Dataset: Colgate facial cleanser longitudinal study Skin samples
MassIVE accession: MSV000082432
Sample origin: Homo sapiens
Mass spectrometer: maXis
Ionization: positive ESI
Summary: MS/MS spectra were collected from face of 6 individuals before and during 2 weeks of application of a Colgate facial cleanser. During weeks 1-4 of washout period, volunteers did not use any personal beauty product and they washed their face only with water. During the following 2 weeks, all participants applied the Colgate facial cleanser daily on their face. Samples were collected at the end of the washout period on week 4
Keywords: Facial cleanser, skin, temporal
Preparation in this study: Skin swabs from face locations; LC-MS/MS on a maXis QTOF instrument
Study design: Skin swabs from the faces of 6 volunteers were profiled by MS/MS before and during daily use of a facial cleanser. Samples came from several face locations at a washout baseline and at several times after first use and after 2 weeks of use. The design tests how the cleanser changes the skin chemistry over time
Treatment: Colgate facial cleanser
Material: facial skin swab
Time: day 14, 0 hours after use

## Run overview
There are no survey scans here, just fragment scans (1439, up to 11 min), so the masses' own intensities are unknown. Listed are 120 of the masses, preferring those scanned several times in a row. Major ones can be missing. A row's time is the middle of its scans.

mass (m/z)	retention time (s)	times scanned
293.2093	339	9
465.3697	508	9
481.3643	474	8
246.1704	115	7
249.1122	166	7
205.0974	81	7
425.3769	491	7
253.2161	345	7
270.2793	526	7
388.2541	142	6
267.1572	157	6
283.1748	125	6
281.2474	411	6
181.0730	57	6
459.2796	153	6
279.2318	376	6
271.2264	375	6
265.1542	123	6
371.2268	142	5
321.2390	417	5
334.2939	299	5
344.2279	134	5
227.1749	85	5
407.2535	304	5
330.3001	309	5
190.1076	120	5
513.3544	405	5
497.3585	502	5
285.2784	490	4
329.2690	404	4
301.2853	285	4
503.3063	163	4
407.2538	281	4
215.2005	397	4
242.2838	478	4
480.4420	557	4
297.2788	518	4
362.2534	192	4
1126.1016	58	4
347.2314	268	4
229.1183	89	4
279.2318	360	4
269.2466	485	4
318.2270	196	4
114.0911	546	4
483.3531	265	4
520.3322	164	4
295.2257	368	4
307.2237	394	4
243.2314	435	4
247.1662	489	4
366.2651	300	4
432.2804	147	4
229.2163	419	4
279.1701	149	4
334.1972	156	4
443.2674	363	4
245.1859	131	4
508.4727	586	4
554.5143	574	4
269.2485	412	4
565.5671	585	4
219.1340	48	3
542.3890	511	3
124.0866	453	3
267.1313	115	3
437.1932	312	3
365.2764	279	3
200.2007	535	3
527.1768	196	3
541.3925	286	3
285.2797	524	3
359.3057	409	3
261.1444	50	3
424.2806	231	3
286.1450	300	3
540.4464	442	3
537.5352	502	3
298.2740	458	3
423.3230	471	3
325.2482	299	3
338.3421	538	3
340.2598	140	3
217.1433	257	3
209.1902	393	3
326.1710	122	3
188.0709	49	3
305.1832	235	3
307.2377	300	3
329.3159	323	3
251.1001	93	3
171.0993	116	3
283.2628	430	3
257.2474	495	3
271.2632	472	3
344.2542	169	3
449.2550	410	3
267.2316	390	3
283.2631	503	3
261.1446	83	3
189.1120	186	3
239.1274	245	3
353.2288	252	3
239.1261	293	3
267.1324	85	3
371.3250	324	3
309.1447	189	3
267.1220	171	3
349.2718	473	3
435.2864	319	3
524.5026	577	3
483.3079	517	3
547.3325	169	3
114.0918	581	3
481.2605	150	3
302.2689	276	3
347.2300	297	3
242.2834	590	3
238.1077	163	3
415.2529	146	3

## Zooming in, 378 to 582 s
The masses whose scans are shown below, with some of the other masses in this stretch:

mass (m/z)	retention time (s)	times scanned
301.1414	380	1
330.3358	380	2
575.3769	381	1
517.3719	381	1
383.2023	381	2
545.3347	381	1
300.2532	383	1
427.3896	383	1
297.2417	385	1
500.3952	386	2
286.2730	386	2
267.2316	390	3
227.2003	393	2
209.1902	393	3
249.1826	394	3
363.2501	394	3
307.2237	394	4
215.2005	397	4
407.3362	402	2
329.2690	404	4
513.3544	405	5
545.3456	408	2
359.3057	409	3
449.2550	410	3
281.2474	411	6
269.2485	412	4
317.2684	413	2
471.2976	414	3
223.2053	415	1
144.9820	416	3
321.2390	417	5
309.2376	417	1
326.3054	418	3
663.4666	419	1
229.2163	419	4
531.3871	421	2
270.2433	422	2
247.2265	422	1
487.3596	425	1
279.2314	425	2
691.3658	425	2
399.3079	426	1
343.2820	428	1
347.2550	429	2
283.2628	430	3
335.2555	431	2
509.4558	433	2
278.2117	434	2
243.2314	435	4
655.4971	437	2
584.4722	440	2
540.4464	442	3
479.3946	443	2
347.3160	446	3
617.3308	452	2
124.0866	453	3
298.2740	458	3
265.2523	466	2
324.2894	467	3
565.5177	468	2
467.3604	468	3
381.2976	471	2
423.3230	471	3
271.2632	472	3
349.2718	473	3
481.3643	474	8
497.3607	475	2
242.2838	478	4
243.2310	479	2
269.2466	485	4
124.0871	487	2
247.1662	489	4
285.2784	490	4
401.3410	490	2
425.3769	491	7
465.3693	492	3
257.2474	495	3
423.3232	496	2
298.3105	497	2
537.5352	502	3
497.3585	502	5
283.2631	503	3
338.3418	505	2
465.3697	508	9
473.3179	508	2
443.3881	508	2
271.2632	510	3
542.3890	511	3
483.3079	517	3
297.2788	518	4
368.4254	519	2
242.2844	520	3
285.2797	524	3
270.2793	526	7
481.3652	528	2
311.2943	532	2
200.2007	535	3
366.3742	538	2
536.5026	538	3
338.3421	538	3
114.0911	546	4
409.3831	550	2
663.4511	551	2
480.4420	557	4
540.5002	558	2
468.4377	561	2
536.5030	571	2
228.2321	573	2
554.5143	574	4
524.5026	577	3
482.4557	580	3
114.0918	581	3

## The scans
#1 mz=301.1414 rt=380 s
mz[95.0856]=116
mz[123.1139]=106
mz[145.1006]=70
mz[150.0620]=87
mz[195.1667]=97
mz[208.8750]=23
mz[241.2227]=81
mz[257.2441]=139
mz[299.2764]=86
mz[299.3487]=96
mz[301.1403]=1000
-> Ion formula probably C16H22NaO4+. This scan alone may not settle the call.

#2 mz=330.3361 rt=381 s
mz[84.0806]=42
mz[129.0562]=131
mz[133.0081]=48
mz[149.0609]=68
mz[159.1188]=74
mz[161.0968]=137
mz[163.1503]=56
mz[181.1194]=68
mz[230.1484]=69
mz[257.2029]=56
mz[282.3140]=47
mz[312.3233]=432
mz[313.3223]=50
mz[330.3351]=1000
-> Composition C20H44NO2+; not identified further.

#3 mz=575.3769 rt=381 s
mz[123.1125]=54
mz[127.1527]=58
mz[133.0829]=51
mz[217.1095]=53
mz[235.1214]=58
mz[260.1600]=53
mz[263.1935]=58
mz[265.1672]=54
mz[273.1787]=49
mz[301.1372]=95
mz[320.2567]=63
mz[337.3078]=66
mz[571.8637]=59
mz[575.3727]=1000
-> Composition C28H56NaO10+; not identified further. Another ion of the same compound would help confirm this.

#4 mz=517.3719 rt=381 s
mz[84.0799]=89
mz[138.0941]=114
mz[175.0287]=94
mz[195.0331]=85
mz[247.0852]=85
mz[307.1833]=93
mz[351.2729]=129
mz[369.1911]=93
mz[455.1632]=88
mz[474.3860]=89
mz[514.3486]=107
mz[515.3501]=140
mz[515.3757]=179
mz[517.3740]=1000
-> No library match. No confident formula. Small ions: 84.0799 C5H10N+.

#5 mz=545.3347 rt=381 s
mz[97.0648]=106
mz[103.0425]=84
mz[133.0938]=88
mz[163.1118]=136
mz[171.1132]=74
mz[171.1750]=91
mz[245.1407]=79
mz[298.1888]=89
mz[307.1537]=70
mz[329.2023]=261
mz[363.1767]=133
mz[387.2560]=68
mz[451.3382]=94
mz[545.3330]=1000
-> Composition C25H53O10S+; not identified further. This scan alone may not settle the call.

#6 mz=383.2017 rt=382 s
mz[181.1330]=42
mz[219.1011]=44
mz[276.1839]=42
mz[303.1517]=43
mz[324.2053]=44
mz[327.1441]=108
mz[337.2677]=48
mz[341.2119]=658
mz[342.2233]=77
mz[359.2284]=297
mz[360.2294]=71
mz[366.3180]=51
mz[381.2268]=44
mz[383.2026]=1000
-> Composition C18H32NaO7+; not identified further. This scan alone may not settle the call.

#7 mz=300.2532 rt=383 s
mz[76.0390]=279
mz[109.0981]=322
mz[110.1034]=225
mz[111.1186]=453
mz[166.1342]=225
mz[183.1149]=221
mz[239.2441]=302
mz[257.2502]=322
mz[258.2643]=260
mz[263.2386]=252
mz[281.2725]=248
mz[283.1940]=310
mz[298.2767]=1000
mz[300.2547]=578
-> C17H34NO3+; most likely C17H33NO3 as [M+H]+. No structure assigned. Much of the strong signal is not assigned to this ion.

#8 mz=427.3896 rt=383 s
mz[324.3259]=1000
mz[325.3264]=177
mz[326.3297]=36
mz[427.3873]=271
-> Tentatively carboxymethyl-dimethyl-[3-(octadecanoylamino)propyl]azanium, CCCCCCCCCCCCCCCCCC(=O)NCCC[N+](C)(C)CC(=O)[O-] or a related isomer (C25H50N2O3, [M+H]+). (p = 0.68).
Peak formulas, by exact mass: 427.3873 C25H51N2O3+ precursor; 324.3259 C21H42NO+

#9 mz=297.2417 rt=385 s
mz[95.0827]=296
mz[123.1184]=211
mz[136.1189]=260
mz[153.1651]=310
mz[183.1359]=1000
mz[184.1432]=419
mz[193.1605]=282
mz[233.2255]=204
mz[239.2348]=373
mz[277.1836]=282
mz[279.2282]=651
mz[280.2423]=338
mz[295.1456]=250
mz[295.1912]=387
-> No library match. No confident formula. Mass differences fit CH2O2 + H2O to 233.2255.

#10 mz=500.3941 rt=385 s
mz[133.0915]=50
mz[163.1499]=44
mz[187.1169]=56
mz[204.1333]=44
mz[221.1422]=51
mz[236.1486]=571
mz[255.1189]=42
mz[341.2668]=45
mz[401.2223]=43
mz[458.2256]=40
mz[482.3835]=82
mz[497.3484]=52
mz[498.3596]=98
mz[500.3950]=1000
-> C28H54NO6+; most likely C28H53NO6 as [M+H]+. No structure assigned. (p = 0.80).
Peak formulas, by exact mass: 500.3950 C28H54NO6+ precursor; 482.3835 C28H52NO5+ loss of H2O; 341.2668 C20H37O4+; 236.1486 C10H22NO5+

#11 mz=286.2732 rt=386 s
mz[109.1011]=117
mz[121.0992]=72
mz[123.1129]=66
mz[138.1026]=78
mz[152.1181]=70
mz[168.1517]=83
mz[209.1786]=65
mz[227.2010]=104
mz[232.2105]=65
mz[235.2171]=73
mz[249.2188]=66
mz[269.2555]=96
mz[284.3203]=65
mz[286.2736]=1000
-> Ion formula probably C17H36NO2+.

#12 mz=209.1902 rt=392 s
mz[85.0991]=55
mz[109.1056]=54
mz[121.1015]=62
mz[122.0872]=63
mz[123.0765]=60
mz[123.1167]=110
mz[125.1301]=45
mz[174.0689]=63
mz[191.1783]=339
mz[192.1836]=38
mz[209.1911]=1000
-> Composition C14H25O+; not identified further. Possibly formed in the source. (p = 1.00).
Peak formulas, by exact mass: 209.1911 C14H25O+ precursor; 191.1783 C14H23+ loss of H2O; 123.1167 C9H15+ loss of C5H10O; 121.1015 C9H13+ loss of C5H12O

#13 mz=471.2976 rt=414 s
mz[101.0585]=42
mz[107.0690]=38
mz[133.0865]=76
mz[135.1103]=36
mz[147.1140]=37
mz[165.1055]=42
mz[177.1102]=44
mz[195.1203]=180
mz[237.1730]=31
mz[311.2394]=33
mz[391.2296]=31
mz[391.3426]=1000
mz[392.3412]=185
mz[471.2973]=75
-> Tentatively CCCCCCCCCCCCCCOCCOCCOCCOCCOS(=O)(=O)O or a related isomer (C22H46O8S, [M+H]+). (p = 0.68). Likely class: Organic sulfuric acids and derivatives.
Peak formulas, by exact mass: 471.2973 C22H47O8S+ precursor; 391.3426 C22H47O5+ loss of SO3; 195.1203 C12H19S+; 133.0865 C6H13O3+; 101.0585 C5H9O2+

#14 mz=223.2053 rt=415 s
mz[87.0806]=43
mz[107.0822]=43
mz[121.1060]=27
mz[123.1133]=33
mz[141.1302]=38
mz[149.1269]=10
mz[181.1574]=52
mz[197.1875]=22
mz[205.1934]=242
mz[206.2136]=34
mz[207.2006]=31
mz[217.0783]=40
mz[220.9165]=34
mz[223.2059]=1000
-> C15H27O+; most likely C15H26O as [M+H]+. No structure assigned. (p = 0.87).
Ranked candidates for C15H26O [M+H]+: Guaiol(-), CC1CCC(C(C)(C)O)CC2=C1CCC2C, p=22%; CC1(C)CCCC2(C)C1CCC1OCC12C, p=5%; Junicedranol, CC1(C)CCCC2(C)C3(C)CCC12CC3O, p=4%; none of these, p=69%
Peak formulas, by exact mass: 223.2059 C15H27O+ precursor; 205.1934 C15H25+ loss of H2O; 181.1574 C12H21O+ loss of C3H6; 87.0806 C5H11O+

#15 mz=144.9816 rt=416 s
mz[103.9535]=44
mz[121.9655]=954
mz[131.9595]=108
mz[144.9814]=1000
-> Likely inorganic or metal-containing ion. (p = 0.80)

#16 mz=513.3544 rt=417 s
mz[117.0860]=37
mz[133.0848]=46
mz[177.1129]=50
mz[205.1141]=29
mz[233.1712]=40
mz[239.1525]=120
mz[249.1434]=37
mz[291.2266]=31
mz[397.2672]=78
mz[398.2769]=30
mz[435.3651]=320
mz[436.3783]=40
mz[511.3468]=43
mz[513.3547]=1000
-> Ion formula probably C32H49O5+. This scan alone may not settle the call.

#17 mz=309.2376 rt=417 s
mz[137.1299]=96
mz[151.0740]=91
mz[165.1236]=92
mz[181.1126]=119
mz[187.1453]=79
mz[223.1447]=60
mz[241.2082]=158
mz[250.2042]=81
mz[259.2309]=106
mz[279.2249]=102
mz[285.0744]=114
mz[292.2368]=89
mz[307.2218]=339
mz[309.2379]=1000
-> Ion formula probably C17H34NaO3+. Another ion of the same compound would help confirm this.

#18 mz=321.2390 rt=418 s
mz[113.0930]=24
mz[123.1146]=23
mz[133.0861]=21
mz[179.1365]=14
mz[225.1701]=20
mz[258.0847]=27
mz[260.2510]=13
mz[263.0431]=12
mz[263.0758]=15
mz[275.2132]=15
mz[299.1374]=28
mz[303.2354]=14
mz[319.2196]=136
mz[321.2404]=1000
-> Composition C20H33O3+; not identified further. This scan alone may not settle the call.

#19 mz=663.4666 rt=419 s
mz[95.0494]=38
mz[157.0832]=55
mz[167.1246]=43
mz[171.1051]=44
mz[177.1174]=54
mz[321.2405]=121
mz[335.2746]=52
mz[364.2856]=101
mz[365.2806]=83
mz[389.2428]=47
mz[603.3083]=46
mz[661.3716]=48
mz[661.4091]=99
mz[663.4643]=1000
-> Ion formula probably C33H68NaO11+. Another ion of the same compound would help confirm this.

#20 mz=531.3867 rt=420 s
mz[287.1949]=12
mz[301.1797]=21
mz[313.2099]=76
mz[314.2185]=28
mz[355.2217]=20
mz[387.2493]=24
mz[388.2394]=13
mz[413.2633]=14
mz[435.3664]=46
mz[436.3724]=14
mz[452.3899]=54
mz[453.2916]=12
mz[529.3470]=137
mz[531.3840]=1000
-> Composition C27H56NaO8+; not identified further. Another ion of the same compound would help confirm this.

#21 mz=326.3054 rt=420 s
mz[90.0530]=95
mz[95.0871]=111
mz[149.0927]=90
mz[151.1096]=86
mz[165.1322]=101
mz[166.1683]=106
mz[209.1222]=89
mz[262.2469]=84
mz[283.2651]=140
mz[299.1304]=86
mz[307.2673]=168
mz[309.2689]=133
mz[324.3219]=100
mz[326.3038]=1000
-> Composition C20H40NO2+; not identified further.

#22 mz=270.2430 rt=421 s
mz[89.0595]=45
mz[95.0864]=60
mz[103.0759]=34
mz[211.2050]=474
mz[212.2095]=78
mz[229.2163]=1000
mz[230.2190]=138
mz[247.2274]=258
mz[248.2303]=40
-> Ion formula probably C16H32NO2+. (p = 0.84).
Peak formulas, by exact mass: 229.2163 C14H29O2+ loss of C2H3N; 211.2050 C14H27O+ loss of C2H5NO; 95.0864 C7H11+

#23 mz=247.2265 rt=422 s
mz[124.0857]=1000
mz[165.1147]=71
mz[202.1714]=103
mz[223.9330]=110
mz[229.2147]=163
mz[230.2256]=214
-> Ion formula probably C14H31O3+. This scan alone may not settle the call. Much of the strong signal is not assigned to this ion.

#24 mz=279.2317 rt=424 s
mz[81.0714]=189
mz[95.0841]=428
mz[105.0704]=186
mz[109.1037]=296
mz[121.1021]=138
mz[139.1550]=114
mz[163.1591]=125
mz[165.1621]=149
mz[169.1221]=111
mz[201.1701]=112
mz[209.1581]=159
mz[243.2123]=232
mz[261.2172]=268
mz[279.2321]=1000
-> Composition C18H31O2+; not identified further.

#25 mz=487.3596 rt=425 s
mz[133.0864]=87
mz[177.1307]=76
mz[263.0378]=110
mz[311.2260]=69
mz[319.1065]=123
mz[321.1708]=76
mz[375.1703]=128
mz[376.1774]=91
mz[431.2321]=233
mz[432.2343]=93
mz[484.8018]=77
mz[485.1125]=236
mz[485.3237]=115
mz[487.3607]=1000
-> Ion formula probably C25H52NaO7+. Another ion of the same compound would help confirm this.

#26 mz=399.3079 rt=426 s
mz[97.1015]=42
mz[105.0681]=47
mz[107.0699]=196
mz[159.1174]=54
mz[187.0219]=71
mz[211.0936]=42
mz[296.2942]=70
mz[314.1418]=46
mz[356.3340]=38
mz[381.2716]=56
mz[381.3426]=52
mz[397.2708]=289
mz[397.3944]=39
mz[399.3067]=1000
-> Composition C21H44NaO5+; not identified further. Another ion of the same compound would help confirm this.

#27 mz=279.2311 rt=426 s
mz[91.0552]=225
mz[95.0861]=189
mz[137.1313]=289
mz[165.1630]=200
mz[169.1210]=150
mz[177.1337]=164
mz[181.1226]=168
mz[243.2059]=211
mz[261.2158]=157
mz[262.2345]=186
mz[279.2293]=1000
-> Composition C18H31O2+; not identified further. (p = 0.99).
Peak formulas, by exact mass: 279.2293 C18H31O2+ precursor; 181.1226 C11H17O2+ loss of C7H14; 169.1210 C10H17O2+; 165.1630 C12H21+; 137.1313 C10H17+; 95.0861 C7H11+; 91.0552 C7H7+

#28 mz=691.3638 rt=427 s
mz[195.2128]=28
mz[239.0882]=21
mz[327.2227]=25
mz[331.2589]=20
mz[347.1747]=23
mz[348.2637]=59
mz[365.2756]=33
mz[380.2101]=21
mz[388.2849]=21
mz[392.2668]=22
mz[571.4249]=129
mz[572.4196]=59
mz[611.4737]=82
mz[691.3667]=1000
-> Ion formula probably C35H56NaO12+. This scan alone may not settle the call.

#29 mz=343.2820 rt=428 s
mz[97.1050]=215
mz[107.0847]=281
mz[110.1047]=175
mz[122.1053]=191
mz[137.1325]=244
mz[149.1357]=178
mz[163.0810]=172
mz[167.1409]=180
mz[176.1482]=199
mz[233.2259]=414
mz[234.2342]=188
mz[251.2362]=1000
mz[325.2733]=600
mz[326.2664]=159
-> Probably MG 17:1, C20H38O4, as [M+H]+. (p = 0.75).
Peak formulas, by exact mass: 325.2733 C20H37O3+ loss of H2O; 251.2362 C17H31O+ loss of C3H8O3; 233.2259 C17H29+; 137.1325 C10H17+; 107.0847 C8H11+

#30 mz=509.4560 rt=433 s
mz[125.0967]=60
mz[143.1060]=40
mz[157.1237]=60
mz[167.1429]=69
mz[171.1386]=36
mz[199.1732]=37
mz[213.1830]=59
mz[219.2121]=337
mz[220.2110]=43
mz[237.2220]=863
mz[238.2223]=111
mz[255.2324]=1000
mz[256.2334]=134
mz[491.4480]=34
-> Composition C32H61O4+; not identified further. (p = 1.00).
Peak formulas, by exact mass: 255.2324 C16H31O2+; 237.2220 C16H29O+; 219.2121 C16H27+; 213.1830 C13H25O2+; 167.1429 C11H19O+; 125.0967 C8H13O+

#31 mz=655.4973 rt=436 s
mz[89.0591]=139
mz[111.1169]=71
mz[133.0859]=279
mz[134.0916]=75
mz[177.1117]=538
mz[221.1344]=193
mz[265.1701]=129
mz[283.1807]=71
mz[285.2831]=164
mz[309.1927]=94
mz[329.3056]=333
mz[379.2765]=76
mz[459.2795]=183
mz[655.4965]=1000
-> C34H71O11+; most likely C34H70O11 as [M+H]+. No structure assigned. (p = 0.92). Likely class: Organooxygen compounds.
Ranked candidates for C34H70O11 [M+H]+: CCCCCCCCCCCCCCOCCOCCOCCOCCOCCOCCOCCOCCOCCOCCO, p=47%; none of these, p=53%
Peak formulas, by exact mass: 655.4965 C34H71O11+ precursor; 459.2795 C20H43O11+; 329.3056 C20H41O3+; 309.1927 C14H29O7+; 177.1117 C8H17O4+; 133.0859 C6H13O3+; 111.1169 C8H15+; 89.0591 C4H9O2+

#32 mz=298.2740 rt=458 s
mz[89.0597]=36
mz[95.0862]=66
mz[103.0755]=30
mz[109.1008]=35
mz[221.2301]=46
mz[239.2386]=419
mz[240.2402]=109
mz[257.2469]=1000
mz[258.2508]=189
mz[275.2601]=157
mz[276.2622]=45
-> Composition C18H36NO2+; not identified further. (p = 0.95).
Peak formulas, by exact mass: 257.2469 C16H33O2+ loss of C2H3N; 239.2386 C16H31O+ loss of C2H5NO; 95.0862 C7H11+

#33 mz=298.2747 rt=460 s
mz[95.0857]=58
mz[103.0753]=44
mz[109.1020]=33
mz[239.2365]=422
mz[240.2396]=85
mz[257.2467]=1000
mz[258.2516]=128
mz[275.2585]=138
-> Composition C18H36NO2+; not identified further. (p = 0.95).
Peak formulas, by exact mass: 257.2467 C16H33O2+ loss of C2H3N; 239.2365 C16H31O+ loss of C2H5NO; 103.0753 C5H11O2+; 95.0857 C7H11+

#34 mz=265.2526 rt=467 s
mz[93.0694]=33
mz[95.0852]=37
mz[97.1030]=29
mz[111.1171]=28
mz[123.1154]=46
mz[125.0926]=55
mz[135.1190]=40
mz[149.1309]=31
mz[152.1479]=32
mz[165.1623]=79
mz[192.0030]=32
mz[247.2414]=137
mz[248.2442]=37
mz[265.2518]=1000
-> Composition C18H33O+; not identified further. (p = 1.00).
Peak formulas, by exact mass: 265.2518 C18H33O+ precursor; 247.2414 C18H31+ loss of H2O; 165.1623 C12H21+; 149.1309 C11H17+; 123.1154 C9H15+; 111.1171 C8H15+; 95.0852 C7H11+; 93.0694 C7H9+

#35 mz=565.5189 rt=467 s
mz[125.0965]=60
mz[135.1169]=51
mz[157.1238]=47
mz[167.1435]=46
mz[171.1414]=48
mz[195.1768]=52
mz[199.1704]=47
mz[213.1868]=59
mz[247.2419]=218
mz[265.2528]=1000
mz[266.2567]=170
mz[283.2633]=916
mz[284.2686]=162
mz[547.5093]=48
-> Composition C36H69O4+; not identified further. (p = 1.00). Likely class: Fatty Acyls.
Peak formulas, by exact mass: 547.5093 C36H67O3+ loss of H2O; 283.2633 C18H35O2+; 265.2528 C18H33O+; 247.2419 C18H31+; 199.1704 C12H23O2+; 167.1435 C11H19O+; 135.1169 C10H15+; 125.0965 C8H13O+

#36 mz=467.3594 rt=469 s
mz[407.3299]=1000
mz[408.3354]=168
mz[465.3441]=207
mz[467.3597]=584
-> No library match. Candidate ion formulas, none certain: C23H52N2O5P+, score 0.09.

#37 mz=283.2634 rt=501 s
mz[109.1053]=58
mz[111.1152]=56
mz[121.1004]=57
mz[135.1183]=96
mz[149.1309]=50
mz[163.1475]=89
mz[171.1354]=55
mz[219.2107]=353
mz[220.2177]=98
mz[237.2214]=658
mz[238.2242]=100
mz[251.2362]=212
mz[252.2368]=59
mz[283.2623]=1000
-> Composition C18H35O2+; not identified further. (p = 1.00). Likely class: Fatty Acyls.
Peak formulas, by exact mass: 283.2623 C18H35O2+ precursor; 251.2362 C17H31O+ loss of CH4O; 237.2214 C16H29O+ loss of C2H6O; 219.2107 C16H27+; 149.1309 C11H17+; 121.1004 C9H13+

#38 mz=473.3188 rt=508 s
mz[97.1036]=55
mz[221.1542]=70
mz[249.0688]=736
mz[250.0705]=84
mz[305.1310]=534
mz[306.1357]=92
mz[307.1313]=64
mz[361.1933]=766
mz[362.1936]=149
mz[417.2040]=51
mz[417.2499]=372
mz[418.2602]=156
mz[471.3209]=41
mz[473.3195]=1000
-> C29H46O3P+; most likely C29H45O3P as [M+H]+. No structure assigned. (p = 0.91). Likely class: Benzene and substituted derivatives.
Ranked candidates for C29H45O3P [M+H]+: CC(C)(C)c1ccc(OP(C)(=O)Oc2ccc(C(C)(C)C)cc2C(C)(C)C)c(C(C)(C)C)c1, p=25%; bis(2,4-ditert-butylphenyl) methyl phosphite, COP(Oc1ccc(C(C)(C)C)cc1C(C)(C)C)Oc1ccc(C(C)(C)C)cc1C(C)(C)C, p=14%; Cc1cc(C(C)(C)C)c(OP(O)Oc2ccc(C(C)(C)C)cc2C(C)(C)C)c(C(C)(C)C)c1, p=11%; none of these, p=50%
Peak formulas, by exact mass: 473.3195 C29H46O3P+ precursor; 361.1933 C21H30O3P+; 305.1310 C17H22O3P+

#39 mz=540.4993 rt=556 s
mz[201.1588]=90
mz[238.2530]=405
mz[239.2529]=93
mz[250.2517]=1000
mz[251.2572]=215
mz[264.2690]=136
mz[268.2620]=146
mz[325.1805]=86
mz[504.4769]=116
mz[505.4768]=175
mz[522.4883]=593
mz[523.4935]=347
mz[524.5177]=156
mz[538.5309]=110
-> Composition C33H66NO4+; not identified further. (p = 1.00).
Peak formulas, by exact mass: 522.4883 C33H64NO3+ loss of H2O; 504.4769 C33H62NO2+ loss of 2 H2O; 268.2620 C17H34NO+; 264.2690 C18H34N+; 250.2517 C17H32N+; 238.2530 C16H32N+

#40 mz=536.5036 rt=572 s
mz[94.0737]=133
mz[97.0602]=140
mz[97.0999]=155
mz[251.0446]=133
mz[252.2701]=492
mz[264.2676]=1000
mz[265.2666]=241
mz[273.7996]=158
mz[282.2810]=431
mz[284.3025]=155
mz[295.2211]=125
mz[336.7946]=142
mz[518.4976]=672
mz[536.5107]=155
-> Lipid: Cer 18:1;O2/16:1 (C34H65NO3, [M+H]+).
Peak formulas, by exact mass: 282.2810 C18H36NO+; 264.2676 C18H34N+; 252.2701 C17H34N+; 97.0999 C7H13+

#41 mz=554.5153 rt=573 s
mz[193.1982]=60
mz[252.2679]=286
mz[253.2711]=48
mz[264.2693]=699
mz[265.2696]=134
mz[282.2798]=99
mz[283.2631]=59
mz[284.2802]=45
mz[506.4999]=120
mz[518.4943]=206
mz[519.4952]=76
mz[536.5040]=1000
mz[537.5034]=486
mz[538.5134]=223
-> C34H68NO4+; most likely C34H67NO4 as [M+H]+. No structure assigned. (p = 0.96).
Peak formulas, by exact mass: 536.5040 C34H66NO3+ loss of H2O; 518.4943 C34H64NO2+ loss of 2 H2O; 283.2631 C18H35O2+; 282.2798 C18H36NO+; 264.2693 C18H34N+; 252.2679 C17H34N+

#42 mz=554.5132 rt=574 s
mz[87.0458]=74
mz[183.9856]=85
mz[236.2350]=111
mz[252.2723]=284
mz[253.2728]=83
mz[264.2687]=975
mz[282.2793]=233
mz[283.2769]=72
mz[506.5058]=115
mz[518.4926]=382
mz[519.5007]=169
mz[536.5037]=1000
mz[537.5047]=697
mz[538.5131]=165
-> C34H68NO4+; most likely C34H67NO4 as [M+H]+. No structure assigned. (p = 0.95). Likely class: Organooxygen compounds.
Peak formulas, by exact mass: 536.5037 C34H66NO3+ loss of H2O; 518.4926 C34H64NO2+ loss of 2 H2O; 282.2793 C18H36NO+; 264.2687 C18H34N+; 236.2350 C16H30N+

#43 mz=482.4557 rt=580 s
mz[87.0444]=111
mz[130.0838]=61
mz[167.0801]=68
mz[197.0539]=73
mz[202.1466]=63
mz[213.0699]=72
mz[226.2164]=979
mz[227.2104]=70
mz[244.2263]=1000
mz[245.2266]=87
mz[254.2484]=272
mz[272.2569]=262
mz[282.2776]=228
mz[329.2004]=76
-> C30H60NO3+; most likely C30H59NO3 as [M+H]+. No structure assigned. (p = 0.94). Likely class: Fatty Acyls.
Ranked candidates for C30H59NO3 [M+H]+: CCCCCCCCCCCCCCCC(=O)OCCNC(=O)CCCCCCCCCCC (in silico), p=16%; none of these, p=84%
Peak formulas, by exact mass: 282.2776 C18H36NO+; 272.2569 C16H34NO2+; 254.2484 C16H32NO+; 245.2266 C18H29+; 244.2263 C14H30NO2+; 226.2164 C14H28NO+; 87.0444 C4H7O2+

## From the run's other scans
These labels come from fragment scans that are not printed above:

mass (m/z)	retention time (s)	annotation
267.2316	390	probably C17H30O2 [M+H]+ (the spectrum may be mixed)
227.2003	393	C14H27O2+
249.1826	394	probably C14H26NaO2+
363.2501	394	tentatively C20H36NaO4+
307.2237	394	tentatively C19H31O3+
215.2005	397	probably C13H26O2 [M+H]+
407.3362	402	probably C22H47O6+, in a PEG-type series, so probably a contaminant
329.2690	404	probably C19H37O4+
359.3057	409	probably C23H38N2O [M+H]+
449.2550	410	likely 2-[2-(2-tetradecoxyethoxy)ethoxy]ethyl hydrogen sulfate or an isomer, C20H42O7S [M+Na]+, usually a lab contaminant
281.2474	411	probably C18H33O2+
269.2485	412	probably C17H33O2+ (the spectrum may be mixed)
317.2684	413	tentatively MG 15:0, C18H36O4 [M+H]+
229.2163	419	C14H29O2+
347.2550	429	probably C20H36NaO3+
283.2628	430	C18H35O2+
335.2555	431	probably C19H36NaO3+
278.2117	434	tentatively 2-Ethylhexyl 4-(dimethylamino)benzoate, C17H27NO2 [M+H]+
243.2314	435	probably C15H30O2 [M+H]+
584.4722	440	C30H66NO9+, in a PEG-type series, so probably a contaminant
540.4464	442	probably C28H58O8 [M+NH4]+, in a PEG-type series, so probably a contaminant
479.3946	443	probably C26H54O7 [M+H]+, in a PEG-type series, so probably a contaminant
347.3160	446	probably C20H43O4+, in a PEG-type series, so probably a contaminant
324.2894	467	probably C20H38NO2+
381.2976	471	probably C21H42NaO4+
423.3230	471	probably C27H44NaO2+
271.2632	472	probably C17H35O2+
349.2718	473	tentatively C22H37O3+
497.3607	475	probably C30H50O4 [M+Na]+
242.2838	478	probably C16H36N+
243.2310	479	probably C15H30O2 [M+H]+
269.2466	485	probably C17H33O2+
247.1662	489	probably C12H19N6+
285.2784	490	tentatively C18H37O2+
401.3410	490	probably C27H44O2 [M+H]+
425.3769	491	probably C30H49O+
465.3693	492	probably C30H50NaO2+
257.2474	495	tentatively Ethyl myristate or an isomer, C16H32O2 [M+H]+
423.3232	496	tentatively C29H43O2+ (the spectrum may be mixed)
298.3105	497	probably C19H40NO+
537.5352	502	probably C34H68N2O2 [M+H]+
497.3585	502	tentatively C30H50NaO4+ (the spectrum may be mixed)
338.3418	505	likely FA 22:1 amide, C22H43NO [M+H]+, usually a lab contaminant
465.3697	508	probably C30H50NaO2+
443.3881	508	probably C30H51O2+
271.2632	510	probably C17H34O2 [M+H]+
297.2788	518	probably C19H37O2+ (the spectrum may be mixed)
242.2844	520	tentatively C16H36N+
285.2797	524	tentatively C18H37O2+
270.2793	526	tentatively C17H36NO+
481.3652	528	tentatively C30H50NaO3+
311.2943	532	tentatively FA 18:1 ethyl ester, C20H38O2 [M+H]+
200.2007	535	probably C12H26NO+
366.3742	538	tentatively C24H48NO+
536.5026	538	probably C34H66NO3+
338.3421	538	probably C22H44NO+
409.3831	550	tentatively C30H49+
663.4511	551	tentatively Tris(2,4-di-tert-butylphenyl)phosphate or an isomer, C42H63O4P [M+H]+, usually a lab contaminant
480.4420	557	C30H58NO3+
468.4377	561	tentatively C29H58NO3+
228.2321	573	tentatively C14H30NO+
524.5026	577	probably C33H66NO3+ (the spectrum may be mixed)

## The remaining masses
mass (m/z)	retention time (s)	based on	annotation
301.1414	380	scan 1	tentatively C16H22NaO4+
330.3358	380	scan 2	probably C20H44NO2+
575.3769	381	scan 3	probably C28H56NaO10+
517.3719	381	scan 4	unlabelled
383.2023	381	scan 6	probably C18H32NaO7+
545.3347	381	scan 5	probably C25H53O10S+
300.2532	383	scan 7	probably C17H33NO3 [M+H]+ (the spectrum may be mixed)
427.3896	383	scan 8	tentatively carboxymethyl-dimethyl-[3-(octadecanoylamino)propyl]azanium or an isomer, C25H50N2O3 [M+H]+, usually a lab contaminant
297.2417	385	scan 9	unlabelled
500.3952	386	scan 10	probably C28H53NO6 [M+H]+
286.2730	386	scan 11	tentatively C17H36NO2+
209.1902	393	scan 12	C14H25O+
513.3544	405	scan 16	tentatively C32H49O5+
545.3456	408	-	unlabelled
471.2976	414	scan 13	tentatively CCCCCCCCCCCCCCOCCOCCOCCOCCOS(=O)(=O)O or an isomer, C22H46O8S [M+H]+, usually a lab contaminant
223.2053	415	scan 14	probably C15H26O [M+H]+
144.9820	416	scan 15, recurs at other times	probably an inorganic or metal-containing ion (perhaps background, or a peak's tail)
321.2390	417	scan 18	probably C20H33O3+
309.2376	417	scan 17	tentatively C17H34NaO3+
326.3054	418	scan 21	probably C20H40NO2+
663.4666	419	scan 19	tentatively C33H68NaO11+
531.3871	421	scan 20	probably C27H56NaO8+
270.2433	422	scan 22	tentatively C16H32NO2+
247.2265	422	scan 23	tentatively C14H31O3+ (the spectrum may be mixed)
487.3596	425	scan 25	tentatively C25H52NaO7+
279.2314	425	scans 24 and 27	probably C18H31O2+
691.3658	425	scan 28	tentatively C35H56NaO12+
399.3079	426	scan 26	probably C21H44NaO5+
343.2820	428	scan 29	likely MG 17:1, C20H38O4 [M+H]+
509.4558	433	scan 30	C32H61O4+
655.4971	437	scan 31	probably C34H70O11 [M+H]+, in a PEG-type series, so probably a contaminant
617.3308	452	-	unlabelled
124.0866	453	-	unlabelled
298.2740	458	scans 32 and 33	C18H36NO2+
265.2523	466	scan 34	C18H33O+
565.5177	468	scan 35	C36H69O4+
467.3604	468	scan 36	unlabelled
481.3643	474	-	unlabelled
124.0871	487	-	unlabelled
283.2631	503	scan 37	C18H35O2+
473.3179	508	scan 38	probably C29H45O3P [M+H]+
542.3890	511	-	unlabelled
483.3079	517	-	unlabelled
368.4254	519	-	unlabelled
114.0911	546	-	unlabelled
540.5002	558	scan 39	C33H66NO4+
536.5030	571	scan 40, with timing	Cer 18:1;O2/16:1, C34H65NO3 [M+H]+, though it may just be [M+H-H2O]+ of the molecule that gives 554.5143 (C34H67NO4)
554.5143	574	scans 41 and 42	probably C34H67NO4 [M+H]+
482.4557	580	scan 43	probably C30H59NO3 [M+H]+
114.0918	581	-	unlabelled